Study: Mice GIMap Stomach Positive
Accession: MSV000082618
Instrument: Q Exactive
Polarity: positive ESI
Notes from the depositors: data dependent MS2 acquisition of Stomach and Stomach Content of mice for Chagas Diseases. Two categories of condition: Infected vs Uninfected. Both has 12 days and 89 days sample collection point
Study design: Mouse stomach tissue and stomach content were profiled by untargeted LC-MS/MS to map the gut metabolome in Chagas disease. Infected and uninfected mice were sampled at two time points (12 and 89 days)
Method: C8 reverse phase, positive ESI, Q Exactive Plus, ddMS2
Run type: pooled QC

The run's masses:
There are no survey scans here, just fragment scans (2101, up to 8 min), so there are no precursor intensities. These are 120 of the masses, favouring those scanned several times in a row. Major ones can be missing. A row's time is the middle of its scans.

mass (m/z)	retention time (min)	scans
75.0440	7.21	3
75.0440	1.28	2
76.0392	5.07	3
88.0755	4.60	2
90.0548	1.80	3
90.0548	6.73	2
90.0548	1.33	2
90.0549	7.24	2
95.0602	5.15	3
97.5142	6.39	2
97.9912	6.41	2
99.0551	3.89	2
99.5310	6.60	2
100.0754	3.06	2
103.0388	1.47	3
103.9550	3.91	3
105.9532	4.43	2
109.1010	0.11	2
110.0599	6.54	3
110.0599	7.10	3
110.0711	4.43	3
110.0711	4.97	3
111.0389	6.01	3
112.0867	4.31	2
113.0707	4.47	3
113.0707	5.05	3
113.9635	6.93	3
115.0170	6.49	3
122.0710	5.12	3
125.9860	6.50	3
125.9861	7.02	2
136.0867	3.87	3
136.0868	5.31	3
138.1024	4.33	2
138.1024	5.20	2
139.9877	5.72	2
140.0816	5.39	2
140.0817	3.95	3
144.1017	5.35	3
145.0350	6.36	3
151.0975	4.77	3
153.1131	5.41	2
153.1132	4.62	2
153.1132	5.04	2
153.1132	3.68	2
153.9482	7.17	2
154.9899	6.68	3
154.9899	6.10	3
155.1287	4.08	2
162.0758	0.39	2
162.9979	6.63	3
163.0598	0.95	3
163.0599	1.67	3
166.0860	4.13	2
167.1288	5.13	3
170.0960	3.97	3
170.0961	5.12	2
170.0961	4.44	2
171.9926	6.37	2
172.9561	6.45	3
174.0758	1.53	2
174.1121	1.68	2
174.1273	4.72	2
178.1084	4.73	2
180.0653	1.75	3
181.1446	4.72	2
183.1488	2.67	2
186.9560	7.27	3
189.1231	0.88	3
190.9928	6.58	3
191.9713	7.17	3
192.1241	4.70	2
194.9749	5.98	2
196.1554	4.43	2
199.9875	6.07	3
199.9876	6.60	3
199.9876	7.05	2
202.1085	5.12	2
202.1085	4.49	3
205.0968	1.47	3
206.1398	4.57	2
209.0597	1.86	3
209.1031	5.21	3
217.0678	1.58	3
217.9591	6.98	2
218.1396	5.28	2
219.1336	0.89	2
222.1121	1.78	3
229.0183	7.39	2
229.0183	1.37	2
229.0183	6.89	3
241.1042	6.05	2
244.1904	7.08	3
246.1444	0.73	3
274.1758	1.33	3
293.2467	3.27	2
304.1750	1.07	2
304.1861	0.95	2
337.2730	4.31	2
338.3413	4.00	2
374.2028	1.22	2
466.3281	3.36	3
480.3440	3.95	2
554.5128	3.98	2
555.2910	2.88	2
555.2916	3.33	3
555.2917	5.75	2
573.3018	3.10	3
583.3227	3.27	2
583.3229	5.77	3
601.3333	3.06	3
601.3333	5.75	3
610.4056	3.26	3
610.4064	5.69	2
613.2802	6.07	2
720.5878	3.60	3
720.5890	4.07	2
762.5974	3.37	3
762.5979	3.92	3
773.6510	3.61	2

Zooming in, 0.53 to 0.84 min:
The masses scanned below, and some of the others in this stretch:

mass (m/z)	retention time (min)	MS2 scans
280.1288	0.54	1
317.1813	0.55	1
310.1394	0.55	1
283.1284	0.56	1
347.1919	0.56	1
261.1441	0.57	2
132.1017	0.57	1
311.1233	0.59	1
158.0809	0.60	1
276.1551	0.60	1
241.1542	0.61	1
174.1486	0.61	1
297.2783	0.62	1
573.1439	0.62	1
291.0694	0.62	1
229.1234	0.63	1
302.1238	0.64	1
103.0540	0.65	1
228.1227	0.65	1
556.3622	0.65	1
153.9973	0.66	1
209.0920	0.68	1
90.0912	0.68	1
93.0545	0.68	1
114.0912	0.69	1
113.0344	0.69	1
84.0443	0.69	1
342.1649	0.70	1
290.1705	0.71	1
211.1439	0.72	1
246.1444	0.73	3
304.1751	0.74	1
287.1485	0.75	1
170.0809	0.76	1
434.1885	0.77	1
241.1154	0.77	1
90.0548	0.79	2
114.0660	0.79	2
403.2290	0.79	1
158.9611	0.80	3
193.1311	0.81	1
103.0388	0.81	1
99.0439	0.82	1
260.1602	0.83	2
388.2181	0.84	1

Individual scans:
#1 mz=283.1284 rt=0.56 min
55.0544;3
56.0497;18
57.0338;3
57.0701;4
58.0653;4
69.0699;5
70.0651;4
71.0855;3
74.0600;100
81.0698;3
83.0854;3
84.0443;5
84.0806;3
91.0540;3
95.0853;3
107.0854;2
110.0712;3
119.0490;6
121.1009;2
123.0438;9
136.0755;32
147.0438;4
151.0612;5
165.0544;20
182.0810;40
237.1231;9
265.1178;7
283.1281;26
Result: [M+H]+ of C13H18N2O5; probably Thr-Tyr, CC(O)C(N)C(=O)NC(Cc1ccc(O)cc1)C(=O)O or a near isomer. (p = 0.74). Class: Carboxylic acids and derivatives.
Peak assignments:
- 283.1281: precursor
- 265.1178: C13H17N2O4+ (H2O lost)
- 237.1231: C12H17N2O3+ (CH2O2 lost)
- 182.0810: C9H12NO3+
- 165.0544: C9H9O3+
- 147.0438: C9H7O2+
- 136.0755: C8H10NO+
- 123.0438: C7H7O2+
- 119.0490: C8H7O+
- 84.0443: C4H6NO+
- 74.0600: C3H8NO+
- 70.0651: C4H8N+
- 69.0699: C5H9+
- 58.0653: C3H8N+
- 56.0497: C3H6N+

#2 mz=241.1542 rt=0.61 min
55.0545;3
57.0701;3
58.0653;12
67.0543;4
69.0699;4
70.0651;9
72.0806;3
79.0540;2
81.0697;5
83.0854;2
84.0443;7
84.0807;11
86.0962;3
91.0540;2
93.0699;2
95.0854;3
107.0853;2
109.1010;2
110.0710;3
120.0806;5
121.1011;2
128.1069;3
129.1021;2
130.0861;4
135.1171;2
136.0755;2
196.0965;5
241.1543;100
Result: Ion formula probably C12H21N2O3+. A better scan would help confirm this. (p = 0.83).
Peak assignments:
- 241.1543: precursor
- 196.0965: C10H14NO3+ (C2H7N lost)
- 136.0755: C8H10NO+
- 135.1171: C10H15+
- 130.0861: C6H12NO2+
- 129.1021: C6H13N2O+
- 128.1069: C7H14NO+
- 121.1011: C9H13+
- 120.0806: C8H10N+
- 109.1010: C8H13+
- 107.0853: C8H11+
- 95.0854: C7H11+
- 93.0699: C7H9+
- 91.0540: C7H7+
- 86.0962: C5H12N+
- 84.0807: C5H10N+
- 84.0443: C4H6NO+
- 83.0854: C6H11+
- 81.0697: C6H9+
- 79.0540: C6H7+
- 72.0806: C4H10N+
- 70.0651: C4H8N+
- 69.0699: C5H9+
- 67.0543: C5H7+
- 58.0653: C3H8N+
- 57.0701: C4H9+
- 55.0545: C4H7+

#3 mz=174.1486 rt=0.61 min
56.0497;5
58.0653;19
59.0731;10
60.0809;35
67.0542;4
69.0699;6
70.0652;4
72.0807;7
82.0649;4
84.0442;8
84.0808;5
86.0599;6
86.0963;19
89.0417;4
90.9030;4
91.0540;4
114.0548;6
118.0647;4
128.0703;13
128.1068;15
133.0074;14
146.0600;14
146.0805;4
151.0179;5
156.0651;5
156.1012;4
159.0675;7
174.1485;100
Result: Ion formula probably C9H20NO2+. This ion alone may not settle the call. (p = 0.79).
Peak assignments:
- 174.1485: precursor
- 91.0540: C7H7+
- 69.0699: C5H9+
- 67.0542: C5H7+

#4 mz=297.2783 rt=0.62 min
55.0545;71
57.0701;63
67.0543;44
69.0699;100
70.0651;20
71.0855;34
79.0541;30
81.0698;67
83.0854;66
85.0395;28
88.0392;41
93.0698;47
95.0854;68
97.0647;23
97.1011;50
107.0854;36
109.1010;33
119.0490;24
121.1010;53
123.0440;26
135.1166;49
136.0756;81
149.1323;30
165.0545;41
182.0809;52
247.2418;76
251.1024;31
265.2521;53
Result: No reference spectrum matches. No confident formula. Mass differences fit CH4O to 265.2521. Small ions: 109.1010 C8H13+, 97.1011 C7H13+, 97.0647 C6H9O+, 95.0854 C7H11+, 93.0698 C7H9+, 88.0392 C3H6NO2+, 85.0395 C3H5N2O+, 83.0854 C6H11+, 81.0698 C6H9+, 79.0541 C6H7+, 71.0855 C5H11+, 70.0651 C4H8N+, 69.0699 C5H9+, 67.0543 C5H7+, 57.0701 C4H9+, 55.0545 C4H7+. Commonly read as 70.0651 (proline immonium), though other structures fit.

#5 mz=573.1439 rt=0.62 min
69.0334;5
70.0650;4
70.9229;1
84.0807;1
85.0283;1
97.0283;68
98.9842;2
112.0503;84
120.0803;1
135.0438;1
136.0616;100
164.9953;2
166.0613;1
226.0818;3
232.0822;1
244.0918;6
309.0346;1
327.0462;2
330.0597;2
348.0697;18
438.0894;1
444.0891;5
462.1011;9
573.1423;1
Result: [M+H]+ of C19H25N8O11P; a weak lead is Nc1ccn(C2OC(CO)C(O)C2OP(=O)(O)OCC2OC(n3cnc4c(N)ncnc43)C(O)C2O)c(=O)n1 or something close to it. (p = 0.53). Class: Pyrimidine nucleotides.
Peak assignments:
- 573.1423: precursor
- 444.0891: C17H14N7O8+
- 136.0616: C5H6N5+
- 112.0503: C4H6N3O+
- 97.0283: C5H5O2+
- 70.0650: C4H8N+
- 69.0334: C4H5O+

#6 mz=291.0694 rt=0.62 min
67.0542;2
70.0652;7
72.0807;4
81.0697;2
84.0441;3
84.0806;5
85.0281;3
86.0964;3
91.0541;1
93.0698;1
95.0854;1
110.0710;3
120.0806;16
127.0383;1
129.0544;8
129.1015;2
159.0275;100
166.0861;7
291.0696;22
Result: [M+Na]+ of C10H12N4O5, probably Inosine, O=c1nc[nH]c2c1ncn2C1OC(CO)C(O)C1O. (p = 0.82).
Candidates for C10H12N4O5 [M+Na]+, with the chance of each:
- Inosine, O=c1nc[nH]c2c1ncn2C1OC(CO)C(O)C1O 82%
- something else 18%
Peak assignments:
- 291.0696: precursor
- 166.0861: C9H12NO2+
- 159.0275: C5H4N4NaO+
- 129.0544: C6H9O3+
- 120.0806: C8H10N+
- 84.0806: C5H10N+
- 70.0652: C4H8N+

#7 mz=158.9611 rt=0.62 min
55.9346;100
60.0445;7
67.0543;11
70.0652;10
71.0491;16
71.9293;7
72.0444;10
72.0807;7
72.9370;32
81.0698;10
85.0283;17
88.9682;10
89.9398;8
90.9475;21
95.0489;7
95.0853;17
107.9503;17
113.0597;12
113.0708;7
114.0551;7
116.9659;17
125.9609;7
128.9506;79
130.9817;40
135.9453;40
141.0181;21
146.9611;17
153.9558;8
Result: Likely inorganic or metal-containing ion. (p = 0.80)

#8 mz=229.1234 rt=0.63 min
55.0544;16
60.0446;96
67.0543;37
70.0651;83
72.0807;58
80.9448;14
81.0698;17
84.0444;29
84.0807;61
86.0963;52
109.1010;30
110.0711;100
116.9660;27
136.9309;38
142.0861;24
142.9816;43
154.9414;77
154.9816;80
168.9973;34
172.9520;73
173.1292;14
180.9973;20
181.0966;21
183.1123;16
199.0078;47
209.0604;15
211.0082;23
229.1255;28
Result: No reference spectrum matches. No confident formula. Small ions: 110.0711 C5H8N3+, 109.1010 C8H13+, 81.0698 C6H9+, 70.0651 C4H8N+, 67.0543 C5H7+, 55.0544 C4H7+. Commonly read as 110.0711 (histidine immonium), 70.0651 (proline immonium), though other structures fit.

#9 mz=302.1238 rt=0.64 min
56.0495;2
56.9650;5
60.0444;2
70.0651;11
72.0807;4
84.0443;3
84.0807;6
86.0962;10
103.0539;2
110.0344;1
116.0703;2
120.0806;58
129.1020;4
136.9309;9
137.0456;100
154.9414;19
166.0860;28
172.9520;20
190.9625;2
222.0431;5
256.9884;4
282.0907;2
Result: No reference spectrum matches. Candidate ion formulas, none certain: C14H16N5O3+ 0.28; C14H24NO2S2+ 0.17. Small ions: 137.0456 C5H5N4O+, 120.0806 C8H10N+, 86.0962 C5H12N+, 84.0807 C5H10N+, 70.0651 C4H8N+. Commonly read as 120.0806 (phenylalanine immonium), though other structures fit.

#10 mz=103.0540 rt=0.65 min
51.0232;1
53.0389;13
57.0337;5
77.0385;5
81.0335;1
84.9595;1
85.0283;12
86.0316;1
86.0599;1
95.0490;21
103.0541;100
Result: Composition C8H7+; not identified further. Possibly formed in the source.

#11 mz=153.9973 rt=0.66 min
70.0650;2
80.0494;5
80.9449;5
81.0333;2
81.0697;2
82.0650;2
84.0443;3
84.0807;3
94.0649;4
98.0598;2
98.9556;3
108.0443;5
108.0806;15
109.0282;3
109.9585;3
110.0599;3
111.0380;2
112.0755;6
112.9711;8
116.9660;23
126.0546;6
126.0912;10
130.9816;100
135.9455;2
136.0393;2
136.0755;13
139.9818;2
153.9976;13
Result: Likely inorganic or metal-containing ion. (p = 0.80)

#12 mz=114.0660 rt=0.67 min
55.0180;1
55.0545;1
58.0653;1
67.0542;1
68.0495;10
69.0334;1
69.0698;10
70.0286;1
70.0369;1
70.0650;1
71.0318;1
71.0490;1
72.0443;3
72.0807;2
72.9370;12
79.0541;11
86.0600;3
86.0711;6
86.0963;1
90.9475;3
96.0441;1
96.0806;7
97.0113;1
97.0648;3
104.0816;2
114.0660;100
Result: Composition C4H8N3O+; not identified further.

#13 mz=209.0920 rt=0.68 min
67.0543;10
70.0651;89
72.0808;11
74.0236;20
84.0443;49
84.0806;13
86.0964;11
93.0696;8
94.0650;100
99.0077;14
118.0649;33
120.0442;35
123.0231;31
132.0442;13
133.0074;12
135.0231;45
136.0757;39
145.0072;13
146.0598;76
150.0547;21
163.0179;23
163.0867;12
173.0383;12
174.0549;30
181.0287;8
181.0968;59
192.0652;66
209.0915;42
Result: [M+H]+ of C10H12N2O3, probably Kynurenine, Nc1ccccc1C(=O)CC(N)C(=O)O. (p = 0.84).
Candidates for C10H12N2O3 [M+H]+, with the chance of each:
- Kynurenine, Nc1ccccc1C(=O)CC(N)C(=O)O 84%
- something else 16%
Peak assignments:
- 209.0915: precursor
- 192.0652: C10H10NO3+ (NH3 lost)
- 181.0968: C9H13N2O2+ (CO lost)
- 174.0549: C10H8NO2+ (H2O + NH3 lost)
- 163.0867: C9H11N2O+ (CH2O2 lost)
- 150.0547: C8H8NO2+ (C2H5NO lost)
- 146.0598: C9H8NO+ (CH5NO2 lost)
- 136.0757: C8H10NO+ (*CC(=O)c1ccccc1N)
- 132.0442: C8H6NO+ (C2H7NO2 lost)
- 120.0442: C7H6NO+ (*C(=O)c1ccccc1N)
- 118.0649: C8H8N+ (C2H5NO3 lost)
- 99.0077: C4H3O3+
- 94.0650: C6H8N+ (*c1ccccc1N)
- 93.0696: C7H9+
- 84.0806: C5H10N+
- 84.0443: C4H6NO+
- 74.0236: C2H4NO2+
- 72.0808: C4H10N+
- 70.0651: C4H8N+
- 67.0543: C5H7+

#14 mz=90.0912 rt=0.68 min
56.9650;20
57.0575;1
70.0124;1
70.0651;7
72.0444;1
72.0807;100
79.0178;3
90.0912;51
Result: [M+H]+ of C4H11NO; a weak lead is Dimethylethanolamine, CN(C)CCO or something close to it. (p = 0.51). Class: Organonitrogen compounds.
Candidates for C4H11NO [M+H]+, with the chance of each:
- Dimethylethanolamine, CN(C)CCO 49%
- something else 51%
Peak assignments:
- 90.0912: precursor
- 72.0807: C4H10N+ (H2O lost)

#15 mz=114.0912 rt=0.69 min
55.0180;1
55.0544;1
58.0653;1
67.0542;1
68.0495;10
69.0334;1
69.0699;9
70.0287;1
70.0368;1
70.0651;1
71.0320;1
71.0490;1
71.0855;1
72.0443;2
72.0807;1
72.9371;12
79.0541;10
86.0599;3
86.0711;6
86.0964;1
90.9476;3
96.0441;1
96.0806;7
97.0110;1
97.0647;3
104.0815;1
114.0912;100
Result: [M+H]+ of C6H11NO; best candidate, uncertain: Caprolactam, OC1=NCCCCC1. (p = 0.53).
Candidates, with the chance of each:
- Caprolactam, OC1=NCCCCC1 as [M+H]+ 53%
- Aminocaproic acid, NCCCCCC(=O)O as [M+H-H2O]+ 4%
- something else 43%
Peak assignments:
- 114.0912: precursor
- 97.0647: C6H9O+ (NH3 lost)
- 96.0806: C6H10N+ (H2O lost)
- 86.0964: C5H12N+ (CO lost)
- 86.0599: C4H8NO+ (C2H4 lost)
- 79.0541: C6H7+ (H2O + NH3 lost)
- 72.0807: C4H10N+ (C2H2O lost)
- 72.0443: C3H6NO+ (C3H6 lost)
- 71.0855: C5H11+ (HNCO lost)
- 71.0490: C4H7O+ (C2H5N lost)
- 70.0651: C4H8N+ (C2H4O lost)
- 70.0287: C3H4NO+ (C3H8 lost)
- 69.0699: C5H9+ (CH3NO lost)
- 69.0334: C4H5O+ (C2H7N lost)
- 68.0495: C4H6N+ (C2H6O lost)
- 67.0542: C5H7+ (CH5NO lost)
- 58.0653: C3H8N+ (C3H4O lost)
- 55.0544: C4H7+ (C2H5NO lost)
- 55.0180: C3H3O+ (C3H9N lost)

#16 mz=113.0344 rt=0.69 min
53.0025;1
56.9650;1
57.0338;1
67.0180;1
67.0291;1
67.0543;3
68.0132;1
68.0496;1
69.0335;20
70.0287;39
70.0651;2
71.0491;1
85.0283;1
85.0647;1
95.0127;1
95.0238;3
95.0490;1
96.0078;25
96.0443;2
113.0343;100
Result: [M+H]+ of C4H4N2O2; a weak lead is Uracil, O=c1cc[nH]c(=O)[nH]1 or something close to it. (p = 0.58). Class: Diazines.
Candidates for C4H4N2O2 [M+H]+, with the chance of each:
- Uracil, O=c1cc[nH]c(=O)[nH]1 40%
- something else 60%
Peak assignments:
- 113.0343: precursor
- 96.0078: C4H2NO2+ (NH3 lost)
- 95.0238: C4H3N2O+ (H2O lost)
- 70.0287: C3H4NO+ (HNCO lost)

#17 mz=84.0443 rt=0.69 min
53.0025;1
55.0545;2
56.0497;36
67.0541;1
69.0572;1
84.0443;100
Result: C4H6NO+; most likely C4H5NO as [M+H]+. No structure assigned. (p = 0.80).
Peak assignments:
- 84.0443: precursor
- 56.0497: C3H6N+ (CO lost)

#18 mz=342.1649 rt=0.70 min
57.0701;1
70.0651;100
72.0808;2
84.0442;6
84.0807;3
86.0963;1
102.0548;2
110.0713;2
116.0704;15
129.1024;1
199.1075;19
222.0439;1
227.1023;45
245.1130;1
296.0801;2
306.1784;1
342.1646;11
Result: [M+H]+ of C15H23N3O6; probably Pro-Glu-Pro, O=C(O)CCC(NC(=O)C1CCCN1)C(=O)N1CCCC1C(=O)O or a near isomer. (p = 0.73). Class: Polypeptides.
Peak assignments:
- 342.1646: precursor
- 227.1023: C10H15N2O4+
- 199.1075: C9H15N2O3+
- 116.0704: C5H10NO2+
- 84.0442: C4H6NO+
- 70.0651: C4H8N+

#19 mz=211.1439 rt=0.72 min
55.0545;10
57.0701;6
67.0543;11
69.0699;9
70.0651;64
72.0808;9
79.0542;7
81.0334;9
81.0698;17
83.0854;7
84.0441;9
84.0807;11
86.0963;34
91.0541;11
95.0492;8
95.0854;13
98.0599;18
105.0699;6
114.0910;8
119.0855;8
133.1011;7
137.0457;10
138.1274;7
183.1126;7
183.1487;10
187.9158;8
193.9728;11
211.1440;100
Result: C11H19N2O2+; most likely C11H18N2O2 as [M+H]+. No structure assigned. (p = 0.84). Class: Carboxylic acids and derivatives.
Candidates for C11H18N2O2 [M+H]+, with the chance of each:
- Cyclo(proline-leucine), CC(C)CC1NC(=O)C2CCCN2C1=O 20%
- something else 80%
Peak assignments:
- 211.1440: precursor
- 183.1487: C10H19N2O+ (CO lost)
- 183.1126: C9H15N2O2+ (C2H4 lost)
- 138.1274: C9H16N+ (C2H3NO2 lost)
- 133.1011: C10H13+ (CH6N2O2 lost)
- 119.0855: C9H11+ (C2H8N2O2 lost)
- 114.0910: C6H12NO+ (C5H7NO lost)
- 105.0699: C8H9+
- 98.0599: C5H8NO+
- 95.0854: C7H11+
- 95.0492: C6H7O+
- 91.0541: C7H7+
- 86.0963: C5H12N+
- 84.0807: C5H10N+
- 84.0441: C4H6NO+
- 83.0854: C6H11+
- 81.0698: C6H9+
- 81.0334: C5H5O+
- 79.0542: C6H7+
- 72.0808: C4H10N+
- 70.0651: C4H8N+
- 69.0699: C5H9+
- 67.0543: C5H7+
- 57.0701: C4H9+
- 55.0545: C4H7+

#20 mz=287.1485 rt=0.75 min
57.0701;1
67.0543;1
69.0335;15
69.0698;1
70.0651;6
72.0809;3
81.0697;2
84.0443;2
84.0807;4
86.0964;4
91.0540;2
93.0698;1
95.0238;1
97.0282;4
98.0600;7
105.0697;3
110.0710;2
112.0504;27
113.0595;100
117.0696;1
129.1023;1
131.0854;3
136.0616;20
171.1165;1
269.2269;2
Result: [M+H]+ of C14H22O6; best candidate, uncertain: C=C(C)C(=O)OCCOCCOCCOC(=O)C(=C)C. (p = 0.68).
Candidates for C14H22O6 [M+H]+, with the chance of each:
- C=C(C)C(=O)OCCOCCOCCOC(=O)C(=C)C 68%
- something else 32%
Peak assignments:
- 113.0595: C6H9O2+
- 97.0282: C5H5O2+
- 69.0335: C4H5O+

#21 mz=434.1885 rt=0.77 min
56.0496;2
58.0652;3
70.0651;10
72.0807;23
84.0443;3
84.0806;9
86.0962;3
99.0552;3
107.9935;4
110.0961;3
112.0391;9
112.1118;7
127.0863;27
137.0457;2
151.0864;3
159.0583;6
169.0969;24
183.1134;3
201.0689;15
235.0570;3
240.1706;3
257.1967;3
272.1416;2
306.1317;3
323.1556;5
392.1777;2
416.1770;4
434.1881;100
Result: C17H32N5O4S2+; most likely C17H31N5O4S2 as [M+H]+. No structure assigned. (p = 0.85). Class: Carboxylic acids and derivatives.
Peak assignments:
- 434.1881: precursor
- 416.1770: C17H30N5O3S2+ (H2O lost)
- 392.1777: C15H30N5O3S2+ (C2H2O lost)
- 323.1556: C12H27N4O2S2+
- 272.1416: C12H22N3O2S+
- 257.1967: C12H25N4O2+
- 240.1706: C12H22N3O2+
- 183.1134: C9H15N2O2+
- 169.0969: C8H13N2O2+
- 159.0583: C6H11N2OS+
- 151.0864: C8H11N2O+
- 127.0863: C6H11N2O+
- 112.1118: C7H14N+
- 112.0391: C5H6NO2+
- 110.0961: C7H12N+
- 107.9935: C2H6NS2+
- 99.0552: C4H7N2O+
- 86.0962: C5H12N+
- 84.0806: C5H10N+
- 84.0443: C4H6NO+
- 72.0807: C4H10N+
- 70.0651: C4H8N+
- 58.0652: C3H8N+
- 56.0496: C3H6N+

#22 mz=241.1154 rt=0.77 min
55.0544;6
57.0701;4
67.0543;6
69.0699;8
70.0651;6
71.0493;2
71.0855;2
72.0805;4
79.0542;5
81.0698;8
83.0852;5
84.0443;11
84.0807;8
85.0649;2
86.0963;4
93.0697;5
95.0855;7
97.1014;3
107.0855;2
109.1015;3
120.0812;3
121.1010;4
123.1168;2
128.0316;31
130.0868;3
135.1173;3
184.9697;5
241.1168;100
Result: C9H18N2NaO4+; most likely C9H18N2O4 as [M+Na]+. No structure assigned. (p = 0.84). Class: Carboxylic acids and derivatives. A better scan would help confirm this.
Peak assignments:
- 241.1168: precursor
- 130.0868: C6H12NO2+
- 128.0316: C3H7NNaO3+
- 123.1168: C9H15+
- 121.1010: C9H13+
- 120.0812: C8H10N+
- 109.1015: C8H13+
- 107.0855: C8H11+
- 97.1014: C7H13+
- 95.0855: C7H11+
- 93.0697: C7H9+
- 86.0963: C5H12N+
- 85.0649: C5H9O+
- 84.0807: C5H10N+
- 84.0443: C4H6NO+
- 83.0852: C6H11+
- 81.0698: C6H9+
- 79.0542: C6H7+
- 72.0805: C4H10N+
- 71.0855: C5H11+
- 71.0493: C4H7O+
- 70.0651: C4H8N+
- 69.0699: C5H9+
- 67.0543: C5H7+
- 57.0701: C4H9+
- 55.0544: C4H7+

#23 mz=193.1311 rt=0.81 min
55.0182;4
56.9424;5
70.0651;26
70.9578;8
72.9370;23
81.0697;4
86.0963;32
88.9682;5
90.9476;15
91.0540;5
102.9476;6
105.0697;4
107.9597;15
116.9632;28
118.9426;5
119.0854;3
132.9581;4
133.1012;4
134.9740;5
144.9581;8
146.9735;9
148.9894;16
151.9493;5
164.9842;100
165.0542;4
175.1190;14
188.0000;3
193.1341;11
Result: Ion formula probably C9H18N2NaO+. This ion alone may not settle the call. Much of the strong signal is not assigned to this ion.

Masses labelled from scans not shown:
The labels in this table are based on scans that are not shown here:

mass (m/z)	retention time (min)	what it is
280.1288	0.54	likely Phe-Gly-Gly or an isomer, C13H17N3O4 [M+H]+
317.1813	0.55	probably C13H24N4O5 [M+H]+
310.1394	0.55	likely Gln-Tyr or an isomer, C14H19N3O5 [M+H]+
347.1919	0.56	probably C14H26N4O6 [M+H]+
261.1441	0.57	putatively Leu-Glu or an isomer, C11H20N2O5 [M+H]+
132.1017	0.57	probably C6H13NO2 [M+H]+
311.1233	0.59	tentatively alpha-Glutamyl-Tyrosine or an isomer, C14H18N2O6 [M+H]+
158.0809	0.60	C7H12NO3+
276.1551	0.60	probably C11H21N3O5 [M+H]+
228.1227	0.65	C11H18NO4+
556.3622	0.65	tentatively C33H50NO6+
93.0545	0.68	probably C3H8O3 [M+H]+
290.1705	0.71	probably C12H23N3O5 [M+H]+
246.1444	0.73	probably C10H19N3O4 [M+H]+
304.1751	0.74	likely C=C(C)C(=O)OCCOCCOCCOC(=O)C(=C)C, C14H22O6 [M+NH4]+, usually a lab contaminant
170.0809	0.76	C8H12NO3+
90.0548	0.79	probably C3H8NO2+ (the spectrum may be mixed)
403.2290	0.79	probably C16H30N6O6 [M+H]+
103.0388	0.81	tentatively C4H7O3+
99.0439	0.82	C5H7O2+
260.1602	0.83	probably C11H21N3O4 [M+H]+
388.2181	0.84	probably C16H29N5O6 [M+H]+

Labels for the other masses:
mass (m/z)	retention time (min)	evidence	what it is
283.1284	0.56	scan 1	likely Thr-Tyr or an isomer, C13H18N2O5 [M+H]+
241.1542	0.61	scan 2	tentatively C12H21N2O3+
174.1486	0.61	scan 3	tentatively C9H20NO2+
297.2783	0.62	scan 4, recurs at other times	unlabelled (perhaps background, or a peak's tail)
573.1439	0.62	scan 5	tentatively Nc1ccn(C2OC(CO)C(O)C2OP(=O)(O)OCC2OC(n3cnc4c(N)ncnc43)C(O)C2O)c(=O)n1 or an isomer, C19H25N8O11P [M+H]+
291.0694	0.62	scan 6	likely Inosine, C10H12N4O5 [M+Na]+
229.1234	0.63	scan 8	unlabelled
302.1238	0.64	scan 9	unlabelled
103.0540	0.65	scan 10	probably C8H7+
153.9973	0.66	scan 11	probably an inorganic or metal-containing ion
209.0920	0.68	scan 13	likely Kynurenine, C10H12N2O3 [M+H]+
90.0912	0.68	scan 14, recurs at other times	tentatively Dimethylethanolamine or an isomer, C4H11NO [M+H]+ (perhaps background, or a peak's tail)
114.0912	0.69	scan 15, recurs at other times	tentatively Caprolactam, C6H11NO [M+H]+, usually a lab contaminant (perhaps background, or a peak's tail)
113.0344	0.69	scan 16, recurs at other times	tentatively Uracil or an isomer, C4H4N2O2 [M+H]+ (perhaps background, or a peak's tail)
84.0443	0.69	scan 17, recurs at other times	probably C4H5NO [M+H]+ (perhaps background, or a peak's tail)
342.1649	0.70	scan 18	likely Pro-Glu-Pro or an isomer, C15H23N3O6 [M+H]+
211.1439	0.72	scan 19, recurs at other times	probably C11H18N2O2 [M+H]+ (perhaps background, or a peak's tail)
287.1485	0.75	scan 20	tentatively C=C(C)C(=O)OCCOCCOCCOC(=O)C(=C)C, C14H22O6 [M+H]+, usually a lab contaminant
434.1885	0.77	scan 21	probably C17H31N5O4S2 [M+H]+
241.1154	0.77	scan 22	probably C9H18N2O4 [M+Na]+
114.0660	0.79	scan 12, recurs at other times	probably C4H8N3O+ (perhaps background, or a peak's tail)
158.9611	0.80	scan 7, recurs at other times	probably an inorganic or metal-containing ion (perhaps background, or a peak's tail)
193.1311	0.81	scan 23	tentatively C9H18N2NaO+ (the spectrum may be mixed)